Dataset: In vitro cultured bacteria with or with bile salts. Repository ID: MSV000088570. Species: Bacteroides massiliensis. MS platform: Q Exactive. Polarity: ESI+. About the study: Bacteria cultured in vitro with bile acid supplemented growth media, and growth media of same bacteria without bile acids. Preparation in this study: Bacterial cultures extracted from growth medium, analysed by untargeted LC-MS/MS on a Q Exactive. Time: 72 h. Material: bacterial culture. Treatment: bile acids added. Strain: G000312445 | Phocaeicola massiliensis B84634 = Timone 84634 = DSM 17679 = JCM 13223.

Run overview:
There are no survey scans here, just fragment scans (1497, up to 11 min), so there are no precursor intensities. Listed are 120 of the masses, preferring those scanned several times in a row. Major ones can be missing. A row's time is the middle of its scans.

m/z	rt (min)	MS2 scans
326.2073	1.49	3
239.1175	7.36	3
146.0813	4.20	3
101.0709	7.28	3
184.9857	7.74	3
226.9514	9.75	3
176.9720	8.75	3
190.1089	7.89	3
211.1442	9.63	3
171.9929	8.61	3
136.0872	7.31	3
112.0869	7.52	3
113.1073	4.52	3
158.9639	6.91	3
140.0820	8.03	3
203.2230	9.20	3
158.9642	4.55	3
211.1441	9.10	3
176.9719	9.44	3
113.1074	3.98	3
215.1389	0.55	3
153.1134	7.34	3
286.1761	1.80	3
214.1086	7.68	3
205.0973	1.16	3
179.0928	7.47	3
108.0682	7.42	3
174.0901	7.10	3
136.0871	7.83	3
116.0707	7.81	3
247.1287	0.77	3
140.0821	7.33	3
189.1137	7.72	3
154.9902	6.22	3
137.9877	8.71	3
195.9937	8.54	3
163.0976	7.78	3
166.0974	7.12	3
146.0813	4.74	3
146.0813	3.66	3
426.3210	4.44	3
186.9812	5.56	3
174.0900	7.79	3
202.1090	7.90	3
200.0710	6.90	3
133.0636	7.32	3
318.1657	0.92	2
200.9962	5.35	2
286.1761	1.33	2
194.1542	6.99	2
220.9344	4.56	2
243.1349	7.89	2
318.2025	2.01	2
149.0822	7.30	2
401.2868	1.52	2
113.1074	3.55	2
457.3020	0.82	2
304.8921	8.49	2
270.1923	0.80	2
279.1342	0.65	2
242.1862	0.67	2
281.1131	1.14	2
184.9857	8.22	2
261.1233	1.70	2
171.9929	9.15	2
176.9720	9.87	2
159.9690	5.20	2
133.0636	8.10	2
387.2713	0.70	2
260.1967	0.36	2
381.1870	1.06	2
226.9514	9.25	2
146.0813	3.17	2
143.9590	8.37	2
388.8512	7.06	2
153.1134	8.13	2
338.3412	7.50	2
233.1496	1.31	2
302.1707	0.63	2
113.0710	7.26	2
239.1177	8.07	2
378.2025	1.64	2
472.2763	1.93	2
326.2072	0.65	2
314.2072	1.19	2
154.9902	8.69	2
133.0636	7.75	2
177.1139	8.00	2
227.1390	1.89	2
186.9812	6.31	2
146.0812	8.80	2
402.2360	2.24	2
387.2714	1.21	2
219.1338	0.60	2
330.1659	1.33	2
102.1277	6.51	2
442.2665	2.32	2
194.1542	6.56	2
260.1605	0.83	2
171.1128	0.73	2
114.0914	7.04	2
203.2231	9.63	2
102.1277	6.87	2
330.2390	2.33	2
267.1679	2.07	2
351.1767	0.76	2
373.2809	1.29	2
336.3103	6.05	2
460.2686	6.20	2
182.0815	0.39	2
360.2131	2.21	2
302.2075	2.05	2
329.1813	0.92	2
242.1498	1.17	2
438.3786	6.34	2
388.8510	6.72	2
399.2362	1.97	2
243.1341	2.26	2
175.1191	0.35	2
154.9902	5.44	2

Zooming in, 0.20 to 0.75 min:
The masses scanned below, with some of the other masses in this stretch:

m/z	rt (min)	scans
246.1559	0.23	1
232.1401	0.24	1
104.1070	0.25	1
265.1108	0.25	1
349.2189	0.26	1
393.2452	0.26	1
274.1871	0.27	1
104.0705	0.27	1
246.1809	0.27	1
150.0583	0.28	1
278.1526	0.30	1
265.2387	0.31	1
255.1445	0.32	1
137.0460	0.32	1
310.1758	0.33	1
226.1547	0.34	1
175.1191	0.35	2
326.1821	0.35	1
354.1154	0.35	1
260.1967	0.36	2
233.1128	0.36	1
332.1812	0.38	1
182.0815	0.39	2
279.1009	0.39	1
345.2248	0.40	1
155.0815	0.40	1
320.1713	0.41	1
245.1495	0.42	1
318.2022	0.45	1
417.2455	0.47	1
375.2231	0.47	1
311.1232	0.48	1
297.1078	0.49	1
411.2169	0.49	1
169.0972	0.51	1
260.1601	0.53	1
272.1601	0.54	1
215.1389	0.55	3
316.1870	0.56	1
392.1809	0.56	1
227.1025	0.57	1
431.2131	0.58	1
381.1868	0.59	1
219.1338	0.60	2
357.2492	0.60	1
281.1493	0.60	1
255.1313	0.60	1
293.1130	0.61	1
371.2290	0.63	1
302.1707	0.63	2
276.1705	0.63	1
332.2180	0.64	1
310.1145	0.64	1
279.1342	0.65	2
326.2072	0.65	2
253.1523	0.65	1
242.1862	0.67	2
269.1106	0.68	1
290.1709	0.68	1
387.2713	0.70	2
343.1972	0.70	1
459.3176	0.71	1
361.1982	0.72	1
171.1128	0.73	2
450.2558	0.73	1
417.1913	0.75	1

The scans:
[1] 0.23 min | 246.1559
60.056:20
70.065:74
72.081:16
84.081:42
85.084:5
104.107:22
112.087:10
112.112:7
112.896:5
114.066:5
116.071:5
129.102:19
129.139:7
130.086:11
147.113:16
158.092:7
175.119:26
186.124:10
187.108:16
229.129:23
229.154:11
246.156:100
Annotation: C9H20N5O3+; most likely C9H19N5O3 as [M+H]+. No structure assigned. Estimated probability 0.90.
Fragment ions:
- 246.156 C9H20N5O3+ precursor
- 229.129 C9H17N4O3+ (loss of NH3)
- 187.108 C8H15N2O3+ (loss of CH5N3)
- 186.124 C8H16N3O2+ (loss of CH4N2O)
- 175.119 C6H15N4O2+ (loss of C3H5NO)
- 158.092 C6H12N3O2+ (loss of C3H8N2O)
- 147.113 C6H15N2O2+ (loss of C3H5N3O)
- 130.086 C6H12NO2+
- 129.139 C7H17N2+
- 129.102 C6H13N2O+
- 116.071 C5H10NO2+
- 114.066 C4H8N3O+
- 112.112 C7H14N+
- 112.087 C5H10N3+
- 104.107 C5H14NO+
- 84.081 C5H10N+
- 72.081 C4H10N+
- 70.065 C4H8N+
Possible structures for C9H19N5O3 [M+H]+ (probability):
- Arginylalanine, CC(NC(=O)C(N)CCCNC(=N)N)C(=O)O: 0.10
- none of these: 0.90

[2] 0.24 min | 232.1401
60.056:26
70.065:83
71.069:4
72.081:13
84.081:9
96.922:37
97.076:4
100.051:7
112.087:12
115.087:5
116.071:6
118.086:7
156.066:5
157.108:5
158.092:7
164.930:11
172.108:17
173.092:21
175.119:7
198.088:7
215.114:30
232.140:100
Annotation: Ion formula C8H18N5O3+; adduct and structure open. Estimated probability 1.00. Likely class: Carboxylic acids and derivatives.
Fragment ions:
- 232.140 C8H18N5O3+ precursor
- 215.114 C8H15N4O3+ (loss of NH3)
- 175.119 C6H15N4O2+ (loss of C2H3NO)
- 173.092 C7H13N2O3+ (loss of CH5N3)
- 172.108 C7H14N3O2+ (loss of CH4N2O)
- 158.092 C6H12N3O2+ (loss of C2H6N2O)
- 157.108 C6H13N4O+ (loss of C2H5NO2)
- 118.086 C5H12NO2+
- 116.071 C5H10NO2+
- 115.087 C5H11N2O+
- 112.087 C5H10N3+
- 100.051 C3H6N3O+
- 97.076 C5H9N2+
- 84.081 C5H10N+
- 72.081 C4H10N+
- 70.065 C4H8N+

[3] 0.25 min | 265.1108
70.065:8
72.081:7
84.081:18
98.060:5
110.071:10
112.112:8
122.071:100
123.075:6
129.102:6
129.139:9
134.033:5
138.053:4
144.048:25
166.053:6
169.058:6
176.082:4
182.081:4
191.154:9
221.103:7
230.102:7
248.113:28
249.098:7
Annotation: Ion formula C12H17N4OS+; adduct and structure open. Estimated probability 0.98.
Fragment ions:
- 176.082 C9H10N3O+ (loss of C3H7NS)
- 144.048 C6H10NOS+
- 129.102 C6H13N2O+
- 122.071 C6H8N3+
- 112.112 C7H14N+
- 110.071 C5H8N3+
- 98.060 C5H8NO+
- 84.081 C5H10N+
- 72.081 C4H10N+
- 70.065 C4H8N+

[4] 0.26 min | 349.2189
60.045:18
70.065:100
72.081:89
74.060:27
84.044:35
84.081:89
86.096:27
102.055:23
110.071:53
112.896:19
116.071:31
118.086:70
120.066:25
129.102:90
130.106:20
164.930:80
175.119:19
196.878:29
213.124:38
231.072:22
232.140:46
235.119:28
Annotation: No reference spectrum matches. Candidate ion formulas, none certain: C13H29N6O5+, score 0.14. Fragments with one fitting formula: 129.102 C6H13N2O+, 120.066 C4H10NO3+, 118.086 C5H12NO2+, 116.071 C5H10NO2+, 110.071 C5H8N3+, 102.055 C4H8NO2+, 86.096 C5H12N+, 84.081 C5H10N+, 84.044 C4H6NO+, 74.060 C3H8NO+, 72.081 C4H10N+, 70.065 C4H8N+, 60.045 C2H6NO+.

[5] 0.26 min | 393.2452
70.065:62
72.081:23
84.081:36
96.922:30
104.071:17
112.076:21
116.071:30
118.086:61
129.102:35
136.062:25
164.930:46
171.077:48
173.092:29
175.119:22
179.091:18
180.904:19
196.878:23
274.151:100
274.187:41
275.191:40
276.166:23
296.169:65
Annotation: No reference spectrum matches. Candidate ion formulas, none certain: C15H33N6O6+, score 0.11. Fragments with one fitting formula: 173.092 C7H13N2O3+, 171.077 C7H11N2O3+, 136.062 C5H6N5+, 129.102 C6H13N2O+, 118.086 C5H12NO2+, 116.071 C5H10NO2+, 112.076 C6H10NO+, 104.071 C4H10NO2+, 84.081 C5H10N+, 72.081 C4H10N+, 70.065 C4H8N+.

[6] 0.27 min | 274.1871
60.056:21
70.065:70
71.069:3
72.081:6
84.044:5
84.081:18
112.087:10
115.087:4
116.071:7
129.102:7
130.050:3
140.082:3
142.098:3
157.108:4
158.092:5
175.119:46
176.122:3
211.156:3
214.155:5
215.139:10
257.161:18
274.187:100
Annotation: Ion formula C11H24N5O3+; adduct and structure open. Estimated probability 1.00. Likely class: Carboxylic acids and derivatives.
Fragment ions:
- 274.187 C11H24N5O3+ precursor
- 257.161 C11H21N4O3+ (loss of NH3)
- 215.139 C10H19N2O3+ (loss of CH5N3)
- 214.155 C10H20N3O2+ (loss of CH4N2O)
- 211.156 C10H19N4O+ (loss of CH5NO2)
- 175.119 C6H15N4O2+ (loss of C5H9NO)
- 158.092 C6H12N3O2+
- 157.108 C6H13N4O+
- 140.082 C6H10N3O+
- 129.102 C6H13N2O+
- 116.071 C5H10NO2+
- 115.087 C5H11N2O+
- 112.087 C5H10N3+
- 84.081 C5H10N+
- 84.044 C4H6NO+
- 72.081 C4H10N+
- 70.065 C4H8N+

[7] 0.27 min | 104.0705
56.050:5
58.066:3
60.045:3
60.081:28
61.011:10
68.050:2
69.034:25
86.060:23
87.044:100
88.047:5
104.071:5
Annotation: Level 2: gamma-Aminobutyric acid | C4H9NO2 | [M+H]+ | NCCCC(=O)O.
Fragment ions:
- 104.071 C4H10NO2+ precursor
- 87.044 C4H7O2+ (loss of NH3)
- 86.060 C4H8NO+ (loss of H2O)
- 69.034 C4H5O+ (loss of H2O + NH3)
- 68.050 C4H6N+ (loss of 2 H2O)
- 60.081 C3H10N+ (loss of CO2)

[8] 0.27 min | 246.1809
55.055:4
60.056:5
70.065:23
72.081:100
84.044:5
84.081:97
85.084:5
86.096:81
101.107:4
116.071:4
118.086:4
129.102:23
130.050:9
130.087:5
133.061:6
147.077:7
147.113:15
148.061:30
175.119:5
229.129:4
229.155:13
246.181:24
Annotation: C11H24N3O3+; most likely C11H23N3O3 as [M+H]+. No structure assigned. Estimated probability 0.94.
Fragment ions:
- 246.181 C11H24N3O3+ precursor
- 229.155 C11H21N2O3+ (loss of NH3)
- 147.113 C6H15N2O2+ (loss of C5H9NO)
- 147.077 C5H11N2O3+ (loss of C6H13N)
- 133.061 C4H9N2O3+
- 130.087 C6H12NO2+
- 130.050 C5H8NO3+
- 129.102 C6H13N2O+
- 86.096 C5H12N+
- 84.081 C5H10N+
- 84.044 C4H6NO+
- 72.081 C4H10N+
- 70.065 C4H8N+
- 55.055 C4H7+
Possible structures for C11H23N3O3 [M+H]+ (probability):
- Valyllysine, CC(C)C(N)C(=O)NC(CCCCN)C(=O)O: 0.39
- Lysylvaline, CC(C)C(NC(=O)C(N)CCCCN)C(=O)O: 0.05
- none of these: 0.56

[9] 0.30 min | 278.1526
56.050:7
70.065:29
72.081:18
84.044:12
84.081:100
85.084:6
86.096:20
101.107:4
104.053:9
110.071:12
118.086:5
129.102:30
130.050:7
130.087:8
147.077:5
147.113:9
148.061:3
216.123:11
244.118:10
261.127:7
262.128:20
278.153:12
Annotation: Tentative composition C11H24N3O3S+. This scan alone may not settle the call. Estimated probability 0.81.
Fragment ions:
- 278.153 C11H24N3O3S+ precursor
- 261.127 C11H21N2O3S+ (loss of NH3)
- 147.113 C6H15N2O2+
- 147.077 C5H11N2O3+
- 130.087 C6H12NO2+
- 130.050 C5H8NO3+
- 129.102 C6H13N2O+
- 118.086 C5H12NO2+
- 110.071 C5H8N3+
- 104.053 C4H10NS+
- 86.096 C5H12N+
- 84.081 C5H10N+
- 84.044 C4H6NO+
- 72.081 C4H10N+
- 70.065 C4H8N+
- 56.050 C3H6N+
Possible structures for C11H23N3O3S [M+H]+ (probability):
- methionyllysine, CSCCC(N)C(=O)NC(CCCCN)C(=O)O: 0.10
- Lys-Met, CSCCC(NC(=O)C(N)CCCCN)C(=O)O: 0.06
- none of these: 0.84

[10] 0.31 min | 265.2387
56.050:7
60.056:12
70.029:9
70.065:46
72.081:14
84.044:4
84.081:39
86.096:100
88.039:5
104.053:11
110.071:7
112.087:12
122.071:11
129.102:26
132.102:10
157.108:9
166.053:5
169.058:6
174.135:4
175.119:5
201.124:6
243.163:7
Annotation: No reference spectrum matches. Candidate ion formulas, none certain: C15H29N4+, score 0.11. Fragments with one fitting formula: 122.071 C6H8N3+, 112.087 C5H10N3+, 110.071 C5H8N3+, 86.096 C5H12N+, 84.081 C5H10N+, 72.081 C4H10N+, 70.065 C4H8N+, 56.050 C3H6N+.

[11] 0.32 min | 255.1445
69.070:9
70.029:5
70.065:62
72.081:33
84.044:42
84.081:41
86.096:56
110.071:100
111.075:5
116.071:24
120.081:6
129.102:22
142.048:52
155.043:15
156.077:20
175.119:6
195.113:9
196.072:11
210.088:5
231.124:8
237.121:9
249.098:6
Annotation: C11H19N4O3+; most likely C11H18N4O3 as [M+H]+. No structure assigned. Estimated probability 0.98. Likely class: Carboxylic acids and derivatives.
Fragment ions:
- 210.088 C9H12N3O3+ (loss of C2H7N)
- 196.072 C8H10N3O3+ (loss of C3H9N)
- 195.113 C10H15N2O2+ (loss of CH4N2O)
- 175.119 C6H15N4O2+ (loss of C5H4O)
- 156.077 C6H10N3O2+ (loss of C5H9NO)
- 142.048 C4H6N4O2+•
- 129.102 C6H13N2O+
- 120.081 C8H10N+
- 116.071 C5H10NO2+
- 110.071 C5H8N3+
- 86.096 C5H12N+
- 84.081 C5H10N+
- 84.044 C4H6NO+
- 72.081 C4H10N+
- 70.065 C4H8N+
- 70.029 C3H4NO+
- 69.070 C5H9+

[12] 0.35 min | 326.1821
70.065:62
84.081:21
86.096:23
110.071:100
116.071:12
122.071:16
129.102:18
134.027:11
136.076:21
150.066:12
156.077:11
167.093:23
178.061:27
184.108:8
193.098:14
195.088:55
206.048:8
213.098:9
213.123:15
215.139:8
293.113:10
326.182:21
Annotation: C14H24N5O4+; most likely C14H23N5O4 as [M+H]+. No structure assigned. Estimated probability 0.93.
Fragment ions:
- 326.182 C14H24N5O4+ precursor
- 215.139 C10H19N2O3+
- 213.123 C10H17N2O3+
- 213.098 C8H13N4O3+
- 195.088 C8H11N4O2+
- 193.098 C10H13N2O2+
- 184.108 C8H14N3O2+
- 178.061 C8H8N3O2+
- 167.093 C7H11N4O+
- 156.077 C6H10N3O2+
- 150.066 C7H8N3O+
- 136.076 C8H10NO+
- 129.102 C6H13N2O+
- 122.071 C6H8N3+
- 116.071 C5H10NO2+
- 110.071 C5H8N3+
- 86.096 C5H12N+
- 84.081 C5H10N+
- 70.065 C4H8N+
Possible structures for C14H23N5O4 [M+H]+ (probability):
- CC(C)CC(NC(=O)CNC(=O)C(N)Cc1cnc[nH]1)C(=O)O: 0.06
- CCC(C)C(NC(=O)CNC(=O)C(N)Cc1cnc[nH]1)C(=O)O: 0.05
- none of these: 0.89

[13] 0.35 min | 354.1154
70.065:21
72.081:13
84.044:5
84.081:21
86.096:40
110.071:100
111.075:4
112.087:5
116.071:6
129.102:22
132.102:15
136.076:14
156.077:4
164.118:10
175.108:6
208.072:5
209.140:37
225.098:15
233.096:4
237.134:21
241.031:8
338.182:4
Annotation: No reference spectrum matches. No confident formula. Fragments with one fitting formula: 136.076 C8H10NO+, 132.102 C6H14NO2+, 129.102 C6H13N2O+, 116.071 C5H10NO2+, 112.087 C5H10N3+, 110.071 C5H8N3+, 86.096 C5H12N+, 84.081 C5H10N+, 84.044 C4H6NO+, 72.081 C4H10N+, 70.065 C4H8N+.

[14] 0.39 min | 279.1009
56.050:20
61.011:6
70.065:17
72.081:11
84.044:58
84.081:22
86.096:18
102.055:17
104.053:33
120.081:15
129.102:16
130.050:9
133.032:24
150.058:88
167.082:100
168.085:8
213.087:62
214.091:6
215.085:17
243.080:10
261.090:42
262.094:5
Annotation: Tentatively Glu-Met, CSCCC(NC(=O)C(N)CCC(=O)O)C(=O)O or a related isomer (C10H18N2O5S, [M+H]+). Estimated probability 0.52. Likely class: Carboxylic acids and derivatives.
Fragment ions:
- 261.090 C10H17N2O4S+ (loss of H2O)
- 243.080 C10H15N2O3S+ (loss of 2 H2O)
- 215.085 C9H15N2O2S+ (loss of CH2O2 + H2O)
- 213.087 C9H13N2O4+
- 167.082 C8H11N2O2+
- 150.058 C5H12NO2S+
- 133.032 C5H9O2S+
- 130.050 C5H8NO3+
- 129.102 C6H13N2O+
- 120.081 C8H10N+
- 104.053 C4H10NS+
- 102.055 C4H8NO2+
- 86.096 C5H12N+
- 84.081 C5H10N+
- 84.044 C4H6NO+
- 72.081 C4H10N+
- 70.065 C4H8N+
- 61.011 C2H5S+
- 56.050 C3H6N+

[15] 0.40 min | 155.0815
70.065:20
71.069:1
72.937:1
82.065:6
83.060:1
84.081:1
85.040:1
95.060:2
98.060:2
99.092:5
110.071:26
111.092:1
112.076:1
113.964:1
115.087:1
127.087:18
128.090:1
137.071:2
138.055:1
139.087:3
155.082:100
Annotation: [M+H]+ of C7H10N2O2; probably Cyclo-prolylglycine, O=C1NCC(=O)N2CCCC12 or a near isomer. Estimated probability 0.86. Likely class: Carboxylic acids and derivatives.
Fragment ions:
- 155.082 C7H11N2O2+ precursor
- 137.071 C7H9N2O+ (loss of H2O)
- 127.087 C6H11N2O+ (loss of CO)
- 99.092 C5H11N2+ (loss of C2O2)
- 98.060 C5H8NO+ (loss of C2H3NO)
- 95.060 C5H7N2+ (loss of C2H4O2)
- 82.065 C5H8N+ (loss of C2H3NO2)
- 70.065 C4H8N+ (loss of C3H3NO2)

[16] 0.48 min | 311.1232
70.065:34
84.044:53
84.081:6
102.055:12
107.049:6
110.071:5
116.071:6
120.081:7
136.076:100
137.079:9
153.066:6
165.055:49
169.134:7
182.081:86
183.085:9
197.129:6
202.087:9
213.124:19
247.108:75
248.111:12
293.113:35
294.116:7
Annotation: C14H18N2O6, seen as [M+H]+. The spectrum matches alpha-Glutamyl-Tyrosine, NC(CCC(=O)O)C(=O)NC(Cc1ccc(O)cc1)C(=O)O (MSI level 2).
Fragment ions:
- 293.113 C14H17N2O5+ (loss of H2O)
- 247.108 C13H15N2O3+ (loss of CH2O2 + H2O)
- 213.124 C10H17N2O3+ (loss of C4H2O3)
- 202.087 C12H12NO2+
- 197.129 C10H17N2O2+
- 182.081 C9H12NO3+ (piece *NC(Cc1ccc(O)cc1)C(=O)O)
- 165.055 C9H9O3+ (piece *C(Cc1ccc(O)cc1)C(=O)O)
- 153.066 C7H9N2O2+
- 136.076 C8H10NO+ tyrosine immonium
- 120.081 C8H10N+ phenylalanine immonium
- 116.071 C5H10NO2+
- 107.049 C7H7O+ hydroxybenzyl
- 102.055 C4H8NO2+ (piece *C(N)CCC(=O)O)
- 84.081 C5H10N+
- 84.044 C4H6NO+

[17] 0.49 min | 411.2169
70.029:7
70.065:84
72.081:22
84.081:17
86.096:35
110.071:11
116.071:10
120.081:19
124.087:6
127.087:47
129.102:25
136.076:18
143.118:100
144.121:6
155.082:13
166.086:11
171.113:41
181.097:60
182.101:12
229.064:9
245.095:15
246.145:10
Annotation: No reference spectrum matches. No confident formula. Fragments with one fitting formula: 171.113 C8H15N2O2+, 155.082 C7H11N2O2+, 143.118 C7H15N2O+, 136.076 C8H10NO+, 129.102 C6H13N2O+, 127.087 C6H11N2O+, 124.087 C6H10N3+, 120.081 C8H10N+, 116.071 C5H10NO2+, 110.071 C5H8N3+, 86.096 C5H12N+, 84.081 C5H10N+, 72.081 C4H10N+, 70.065 C4H8N+, 70.029 C3H4NO+.

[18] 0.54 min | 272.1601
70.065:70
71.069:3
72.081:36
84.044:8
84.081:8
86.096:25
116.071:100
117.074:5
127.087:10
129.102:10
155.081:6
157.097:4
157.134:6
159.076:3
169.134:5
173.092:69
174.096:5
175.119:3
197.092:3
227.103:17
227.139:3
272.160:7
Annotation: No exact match. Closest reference: H-Gly-Gly-Pro-OH, NCC(=O)NCC(=O)N1CCCC1C(=O)O ([M+H]+ 230.1135), shifted by +42.0470 (+C3H6). (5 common, 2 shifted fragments) So [M+H]+ of C12H21N3O4. Treat the relationship as a lead only.
Fragment ions:
- 272.160 C12H22N3O4+ precursor
- 173.092 C7H13N2O3+ (loss of C5H9NO)
- 169.134 C9H17N2O+
- 157.097 C7H13N2O2+
- 155.081 C7H11N2O2+
- 129.102 C6H13N2O+
- 127.087 C6H11N2O+
- 116.071 C5H10NO2+
- 70.065 C4H8N+

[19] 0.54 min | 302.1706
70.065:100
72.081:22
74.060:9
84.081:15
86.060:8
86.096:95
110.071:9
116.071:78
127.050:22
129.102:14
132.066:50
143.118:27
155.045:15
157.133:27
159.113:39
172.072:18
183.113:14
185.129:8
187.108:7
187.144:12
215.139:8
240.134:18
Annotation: C13H24N3O5+; most likely C13H23N3O5 as [M+H]+. No structure assigned. Estimated probability 0.91.
Fragment ions:
- 240.134 C11H18N3O3+ (loss of C2H6O2)
- 215.139 C10H19N2O3+ (loss of C3H5NO2)
- 187.144 C9H19N2O2+
- 187.108 C8H15N2O3+
- 185.129 C9H17N2O2+
- 183.113 C9H15N2O2+
- 172.072 C6H10N3O3+
- 159.113 C7H15N2O2+
- 157.133 C8H17N2O+
- 155.045 C6H7N2O3+
- 143.118 C7H15N2O+
- 132.066 C5H10NO3+
- 129.102 C6H13N2O+
- 127.050 C5H7N2O2+
- 116.071 C5H10NO2+
- 110.071 C5H8N3+
- 86.096 C5H12N+
- 86.060 C4H8NO+
- 84.081 C5H10N+
- 74.060 C3H8NO+
- 72.081 C4H10N+
- 70.065 C4H8N+
Possible structures for C13H23N3O5 [M+H]+ (probability):
- Ser-Pro-Val, CC(C)C(NC(=O)C1CCCN1C(=O)C(N)CO)C(=O)O: 0.09
- Pro-Ser-Val, CC(C)C(NC(=O)C(CO)NC(=O)C1CCCN1)C(=O)O: 0.05
- none of these: 0.86

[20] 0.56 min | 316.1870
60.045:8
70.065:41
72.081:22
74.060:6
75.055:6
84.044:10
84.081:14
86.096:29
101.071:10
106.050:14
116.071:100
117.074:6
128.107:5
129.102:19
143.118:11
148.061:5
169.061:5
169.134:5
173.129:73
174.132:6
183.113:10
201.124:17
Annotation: C14H26N3O5+; most likely C14H25N3O5 as [M+H]+. No structure assigned. Estimated probability 0.93. Likely class: Carboxylic acids and derivatives.
Fragment ions:
- 201.124 C9H17N2O3+
- 183.113 C9H15N2O2+
- 173.129 C8H17N2O2+
- 169.134 C9H17N2O+
- 169.061 C7H9N2O3+
- 148.061 C5H10NO4+
- 143.118 C7H15N2O+
- 129.102 C6H13N2O+
- 128.107 C7H14NO+
- 116.071 C5H10NO2+
- 106.050 C3H8NO3+
- 101.071 C4H9N2O+
- 86.096 C5H12N+
- 84.081 C5H10N+
- 84.044 C4H6NO+
- 75.055 C2H7N2O+
- 74.060 C3H8NO+
- 72.081 C4H10N+
- 70.065 C4H8N+
- 60.045 C2H6NO+
Possible structures for C14H25N3O5 [M+H]+ (probability):
- Ser-Ile-Pro, CCC(C)C(NC(=O)C(N)CO)C(=O)N1CCCC1C(=O)O: 0.22
- Ser-Leu-Pro, CC(C)CC(NC(=O)C(N)CO)C(=O)N1CCCC1C(=O)O: 0.17
- none of these: 0.61

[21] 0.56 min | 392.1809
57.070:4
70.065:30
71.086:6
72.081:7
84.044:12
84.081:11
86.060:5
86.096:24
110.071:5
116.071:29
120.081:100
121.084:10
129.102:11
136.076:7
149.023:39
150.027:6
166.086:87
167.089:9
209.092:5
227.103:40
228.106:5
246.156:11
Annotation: C19H26N3O6+; most likely C19H25N3O6 as [M+H]+. No structure assigned. Estimated probability 0.99.
Fragment ions:
- 227.103 C10H15N2O4+
- 209.092 C10H13N2O3+
- 166.086 C9H12NO2+
- 149.023 C8H5O3+
- 136.076 C8H10NO+
- 129.102 C6H13N2O+
- 120.081 C8H10N+
- 116.071 C5H10NO2+
- 110.071 C5H8N3+
- 86.096 C5H12N+
- 86.060 C4H8NO+
- 84.081 C5H10N+
- 84.044 C4H6NO+
- 72.081 C4H10N+
- 71.086 C5H11+
- 70.065 C4H8N+
- 57.070 C4H9+
Possible structures for C19H25N3O6 [M+H]+ (probability):
- Glu-Phe-Pro, NC(CCC(=O)O)C(=O)NC(Cc1ccccc1)C(=O)N1CCCC1C(=O)O: 0.10
- none of these: 0.90

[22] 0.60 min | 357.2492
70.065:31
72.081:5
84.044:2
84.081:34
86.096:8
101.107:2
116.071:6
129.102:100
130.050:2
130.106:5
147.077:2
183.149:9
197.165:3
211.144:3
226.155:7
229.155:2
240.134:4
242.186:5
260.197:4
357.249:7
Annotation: Tentatively Lys-Leu-Pro, CC(C)CC(NC(=O)C(N)CCCCN)C(=O)N1CCCC1C(=O)O or a related isomer (C17H32N4O4, [M+H]+). Estimated probability 0.51. Likely class: Carboxylic acids and derivatives.
Fragment ions:
- 357.249 C17H33N4O4+ precursor
- 260.197 C12H26N3O3+ (loss of C5H7NO)
- 242.186 C12H24N3O2+
- 226.155 C11H20N3O2+
- 183.149 C10H19N2O+
- 129.102 C6H13N2O+
- 116.071 C5H10NO2+
- 86.096 C5H12N+
- 84.081 C5H10N+
- 72.081 C4H10N+
- 70.065 C4H8N+
Possible structures for C17H32N4O4 [M+H]+ (probability):
- Lys-Leu-Pro, CC(C)CC(NC(=O)C(N)CCCCN)C(=O)N1CCCC1C(=O)O: 0.22
- Lys-Ile-Pro, CCC(C)C(NC(=O)C(N)CCCCN)C(=O)N1CCCC1C(=O)O: 0.15
- none of these: 0.63

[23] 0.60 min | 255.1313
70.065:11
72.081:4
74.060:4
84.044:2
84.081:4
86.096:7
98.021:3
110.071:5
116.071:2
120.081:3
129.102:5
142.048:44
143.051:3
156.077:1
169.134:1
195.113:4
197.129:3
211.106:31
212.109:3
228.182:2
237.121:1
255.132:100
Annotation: C10H20N2NaO4+; most likely C10H20N2O4 as [M+Na]+. No structure assigned. Estimated probability 0.96. Likely class: Carboxylic acids and derivatives.
Fragment ions:
- 255.132 C10H20N2NaO4+ precursor
- 211.106 C8H16N2NaO3+ (loss of C2H4O)
- 197.129 C10H17N2O2+
- 195.113 C10H15N2O2+
- 142.048 C4H9NNaO3+
- 129.102 C6H13N2O+
- 120.081 C8H10N+
- 116.071 C5H10NO2+
- 98.021 C2H5NNaO2+
- 86.096 C5H12N+
- 84.081 C5H10N+
- 84.044 C4H6NO+
- 74.060 C3H8NO+
- 72.081 C4H10N+
- 70.065 C4H8N+
Possible structures for C10H20N2O4 [M+Na]+ (probability):
- Thr-Ile, CCC(C)C(NC(=O)C(N)C(C)O)C(=O)O: 0.20
- Threonylleucine, CC(C)CC(NC(=O)C(N)C(C)O)C(=O)O: 0.10
- Ile-Thr, CCC(C)C(N)C(=O)NC(C(=O)O)C(C)O: 0.04
- none of these: 0.66

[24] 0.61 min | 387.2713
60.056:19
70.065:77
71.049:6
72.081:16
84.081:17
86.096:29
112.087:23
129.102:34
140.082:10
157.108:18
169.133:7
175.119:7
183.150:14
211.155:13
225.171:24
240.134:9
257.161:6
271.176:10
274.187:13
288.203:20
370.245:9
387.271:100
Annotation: C17H35N6O4+; most likely C17H34N6O4 as [M+H]+. No structure assigned. Estimated probability 0.97.
Fragment ions:
- 387.271 C17H35N6O4+ precursor
- 370.245 C17H32N5O4+ (loss of NH3)
- 288.203 C12H26N5O3+ (loss of C5H9NO)
- 274.187 C11H24N5O3+
- 271.176 C12H23N4O3+
- 257.161 C11H21N4O3+
- 240.134 C11H18N3O3+
- 225.171 C11H21N4O+
- 211.155 C10H19N4O+
- 183.150 C10H19N2O+
- 175.119 C6H15N4O2+
- 169.133 C9H17N2O+
- 157.108 C6H13N4O+
- 140.082 C6H10N3O+
- 129.102 C6H13N2O+
- 112.087 C5H10N3+
- 86.096 C5H12N+
- 84.081 C5H10N+
- 72.081 C4H10N+
- 71.049 C4H7O+
- 70.065 C4H8N+

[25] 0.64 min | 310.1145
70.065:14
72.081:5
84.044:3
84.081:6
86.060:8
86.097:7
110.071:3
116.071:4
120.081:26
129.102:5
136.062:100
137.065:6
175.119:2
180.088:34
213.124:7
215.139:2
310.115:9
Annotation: Tentative composition C12H16N5O5+. Estimated probability 0.67.
Fragment ions:
- 310.115 C12H16N5O5+ precursor
- 180.088 C7H10N5O+
- 136.062 C5H6N5+
- 129.102 C6H13N2O+
- 120.081 C8H10N+
- 86.097 C5H12N+
- 86.060 C4H8NO+
- 84.081 C5H10N+
- 72.081 C4H10N+
- 70.065 C4H8N+
Possible structures for C12H15N5O5 [M+H]+ (probability):
- CC(=O)OCC1OC(n2cnc3c(N)ncnc32)C(O)C1O: 0.10
- CC(=O)Nc1ncnc2c1ncn2C1OC(CO)C(O)C1O: 0.03
- none of these: 0.87

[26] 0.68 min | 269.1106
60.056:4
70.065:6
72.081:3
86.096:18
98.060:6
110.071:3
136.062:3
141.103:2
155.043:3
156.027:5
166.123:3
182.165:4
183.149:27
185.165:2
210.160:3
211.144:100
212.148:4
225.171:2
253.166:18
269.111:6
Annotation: C10H18N2NaO5+; most likely C10H18N2O5 as [M+Na]+. No structure assigned. Much of the strong signal is not assigned to this ion.

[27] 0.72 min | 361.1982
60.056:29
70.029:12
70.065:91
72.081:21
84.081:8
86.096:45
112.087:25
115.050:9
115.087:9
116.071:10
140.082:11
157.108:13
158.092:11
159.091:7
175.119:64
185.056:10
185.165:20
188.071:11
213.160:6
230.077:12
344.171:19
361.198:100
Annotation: C17H25N6O3+; most likely C17H24N6O3 as [M+H]+. No structure assigned. Estimated probability 0.93. Likely class: Carboxylic acids and derivatives.
Fragment ions:
- 361.198 C17H25N6O3+ precursor
- 344.171 C17H22N5O3+ (loss of NH3)
- 213.160 C11H21N2O2+
- 188.071 C11H10NO2+
- 185.165 C10H21N2O+
- 175.119 C6H15N4O2+
- 159.091 C10H11N2+
- 158.092 C6H12N3O2+
- 157.108 C6H13N4O+
- 140.082 C6H10N3O+
- 116.071 C5H10NO2+
- 115.087 C5H11N2O+
- 115.050 C4H7N2O2+
- 112.087 C5H10N3+
- 86.096 C5H12N+
- 84.081 C5H10N+
- 72.081 C4H10N+
- 70.065 C4H8N+
- 70.029 C3H4NO+
Possible structures for C17H24N6O3 [M+H]+ (probability):
- N=C(N)NCCCC(N)C(=O)NC(Cc1c[nH]c2ccccc12)C(=O)O: 0.19
- none of these: 0.81

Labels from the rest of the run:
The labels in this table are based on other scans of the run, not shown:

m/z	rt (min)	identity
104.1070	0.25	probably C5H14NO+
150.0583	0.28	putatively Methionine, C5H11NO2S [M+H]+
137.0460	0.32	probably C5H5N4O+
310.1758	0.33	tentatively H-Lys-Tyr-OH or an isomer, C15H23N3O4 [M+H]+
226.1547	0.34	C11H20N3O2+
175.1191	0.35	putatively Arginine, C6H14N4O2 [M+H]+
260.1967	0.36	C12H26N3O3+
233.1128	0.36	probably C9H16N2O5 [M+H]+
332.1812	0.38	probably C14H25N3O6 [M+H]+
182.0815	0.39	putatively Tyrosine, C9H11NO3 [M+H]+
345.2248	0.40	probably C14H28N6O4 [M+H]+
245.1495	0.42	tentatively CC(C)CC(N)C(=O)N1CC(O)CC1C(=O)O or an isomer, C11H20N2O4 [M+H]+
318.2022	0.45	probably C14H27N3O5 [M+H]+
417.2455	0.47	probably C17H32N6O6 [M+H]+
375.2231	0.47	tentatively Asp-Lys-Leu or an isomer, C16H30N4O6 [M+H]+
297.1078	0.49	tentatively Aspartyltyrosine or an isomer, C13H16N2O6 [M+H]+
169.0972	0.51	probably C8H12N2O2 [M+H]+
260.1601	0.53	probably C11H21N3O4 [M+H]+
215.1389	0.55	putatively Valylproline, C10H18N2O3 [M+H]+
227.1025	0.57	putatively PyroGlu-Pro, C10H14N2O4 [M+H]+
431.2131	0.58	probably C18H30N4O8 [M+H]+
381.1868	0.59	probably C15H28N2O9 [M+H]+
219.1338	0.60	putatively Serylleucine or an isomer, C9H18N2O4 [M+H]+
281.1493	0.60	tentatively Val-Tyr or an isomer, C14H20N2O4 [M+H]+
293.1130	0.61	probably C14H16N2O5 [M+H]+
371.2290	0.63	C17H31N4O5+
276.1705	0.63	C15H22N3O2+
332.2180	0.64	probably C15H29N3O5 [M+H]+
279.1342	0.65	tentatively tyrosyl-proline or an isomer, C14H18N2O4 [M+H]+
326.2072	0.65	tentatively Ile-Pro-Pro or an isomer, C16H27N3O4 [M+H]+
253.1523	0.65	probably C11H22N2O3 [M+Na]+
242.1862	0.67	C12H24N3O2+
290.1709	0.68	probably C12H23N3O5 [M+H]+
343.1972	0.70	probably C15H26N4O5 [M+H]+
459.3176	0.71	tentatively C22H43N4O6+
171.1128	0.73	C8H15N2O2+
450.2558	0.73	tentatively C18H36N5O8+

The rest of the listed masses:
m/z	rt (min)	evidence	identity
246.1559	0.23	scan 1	probably C9H19N5O3 [M+H]+
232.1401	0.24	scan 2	C8H18N5O3+
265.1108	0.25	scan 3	C12H17N4OS+
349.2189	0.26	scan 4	unknown
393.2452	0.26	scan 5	unknown
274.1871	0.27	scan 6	C11H24N5O3+
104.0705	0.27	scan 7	putatively gamma-Aminobutyric acid, C4H9NO2 [M+H]+
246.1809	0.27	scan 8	probably C11H23N3O3 [M+H]+
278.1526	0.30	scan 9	tentatively C11H24N3O3S+
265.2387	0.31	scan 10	unknown
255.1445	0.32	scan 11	probably C11H18N4O3 [M+H]+
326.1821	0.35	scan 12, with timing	probably [2M+NH4]+ of the molecule that gives 155.0815 (likely Cyclo-prolylglycine or an isomer)
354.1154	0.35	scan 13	unknown
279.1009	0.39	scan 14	tentatively Glu-Met or an isomer, C10H18N2O5S [M+H]+
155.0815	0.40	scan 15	likely Cyclo-prolylglycine or an isomer, C7H10N2O2 [M+H]+
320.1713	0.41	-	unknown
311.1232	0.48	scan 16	putatively alpha-Glutamyl-Tyrosine, C14H18N2O6 [M+H]+
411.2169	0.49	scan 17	unknown
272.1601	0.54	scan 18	probably C12H21N3O4 [M+H]+
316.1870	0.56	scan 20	probably C14H25N3O5 [M+H]+
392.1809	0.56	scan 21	probably C19H25N3O6 [M+H]+
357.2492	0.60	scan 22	tentatively Lys-Leu-Pro or an isomer, C17H32N4O4 [M+H]+
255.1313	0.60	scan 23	probably C10H20N2O4 [M+Na]+
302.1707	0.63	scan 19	probably C13H23N3O5 [M+H]+
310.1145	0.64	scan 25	tentatively C12H16N5O5+
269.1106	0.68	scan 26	probably C10H18N2O5 [M+Na]+ (the spectrum may be mixed)
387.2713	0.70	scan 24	probably C17H34N6O4 [M+H]+
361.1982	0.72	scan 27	probably C17H24N6O3 [M+H]+
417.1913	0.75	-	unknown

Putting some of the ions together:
- At 0.40 min, 2 masses probably come from one molecule, likely Cyclo-prolylglycine or an isomer (C7H10N2O2): 155.0815 [M+H]+ and 326.1821 [2M+NH4]+.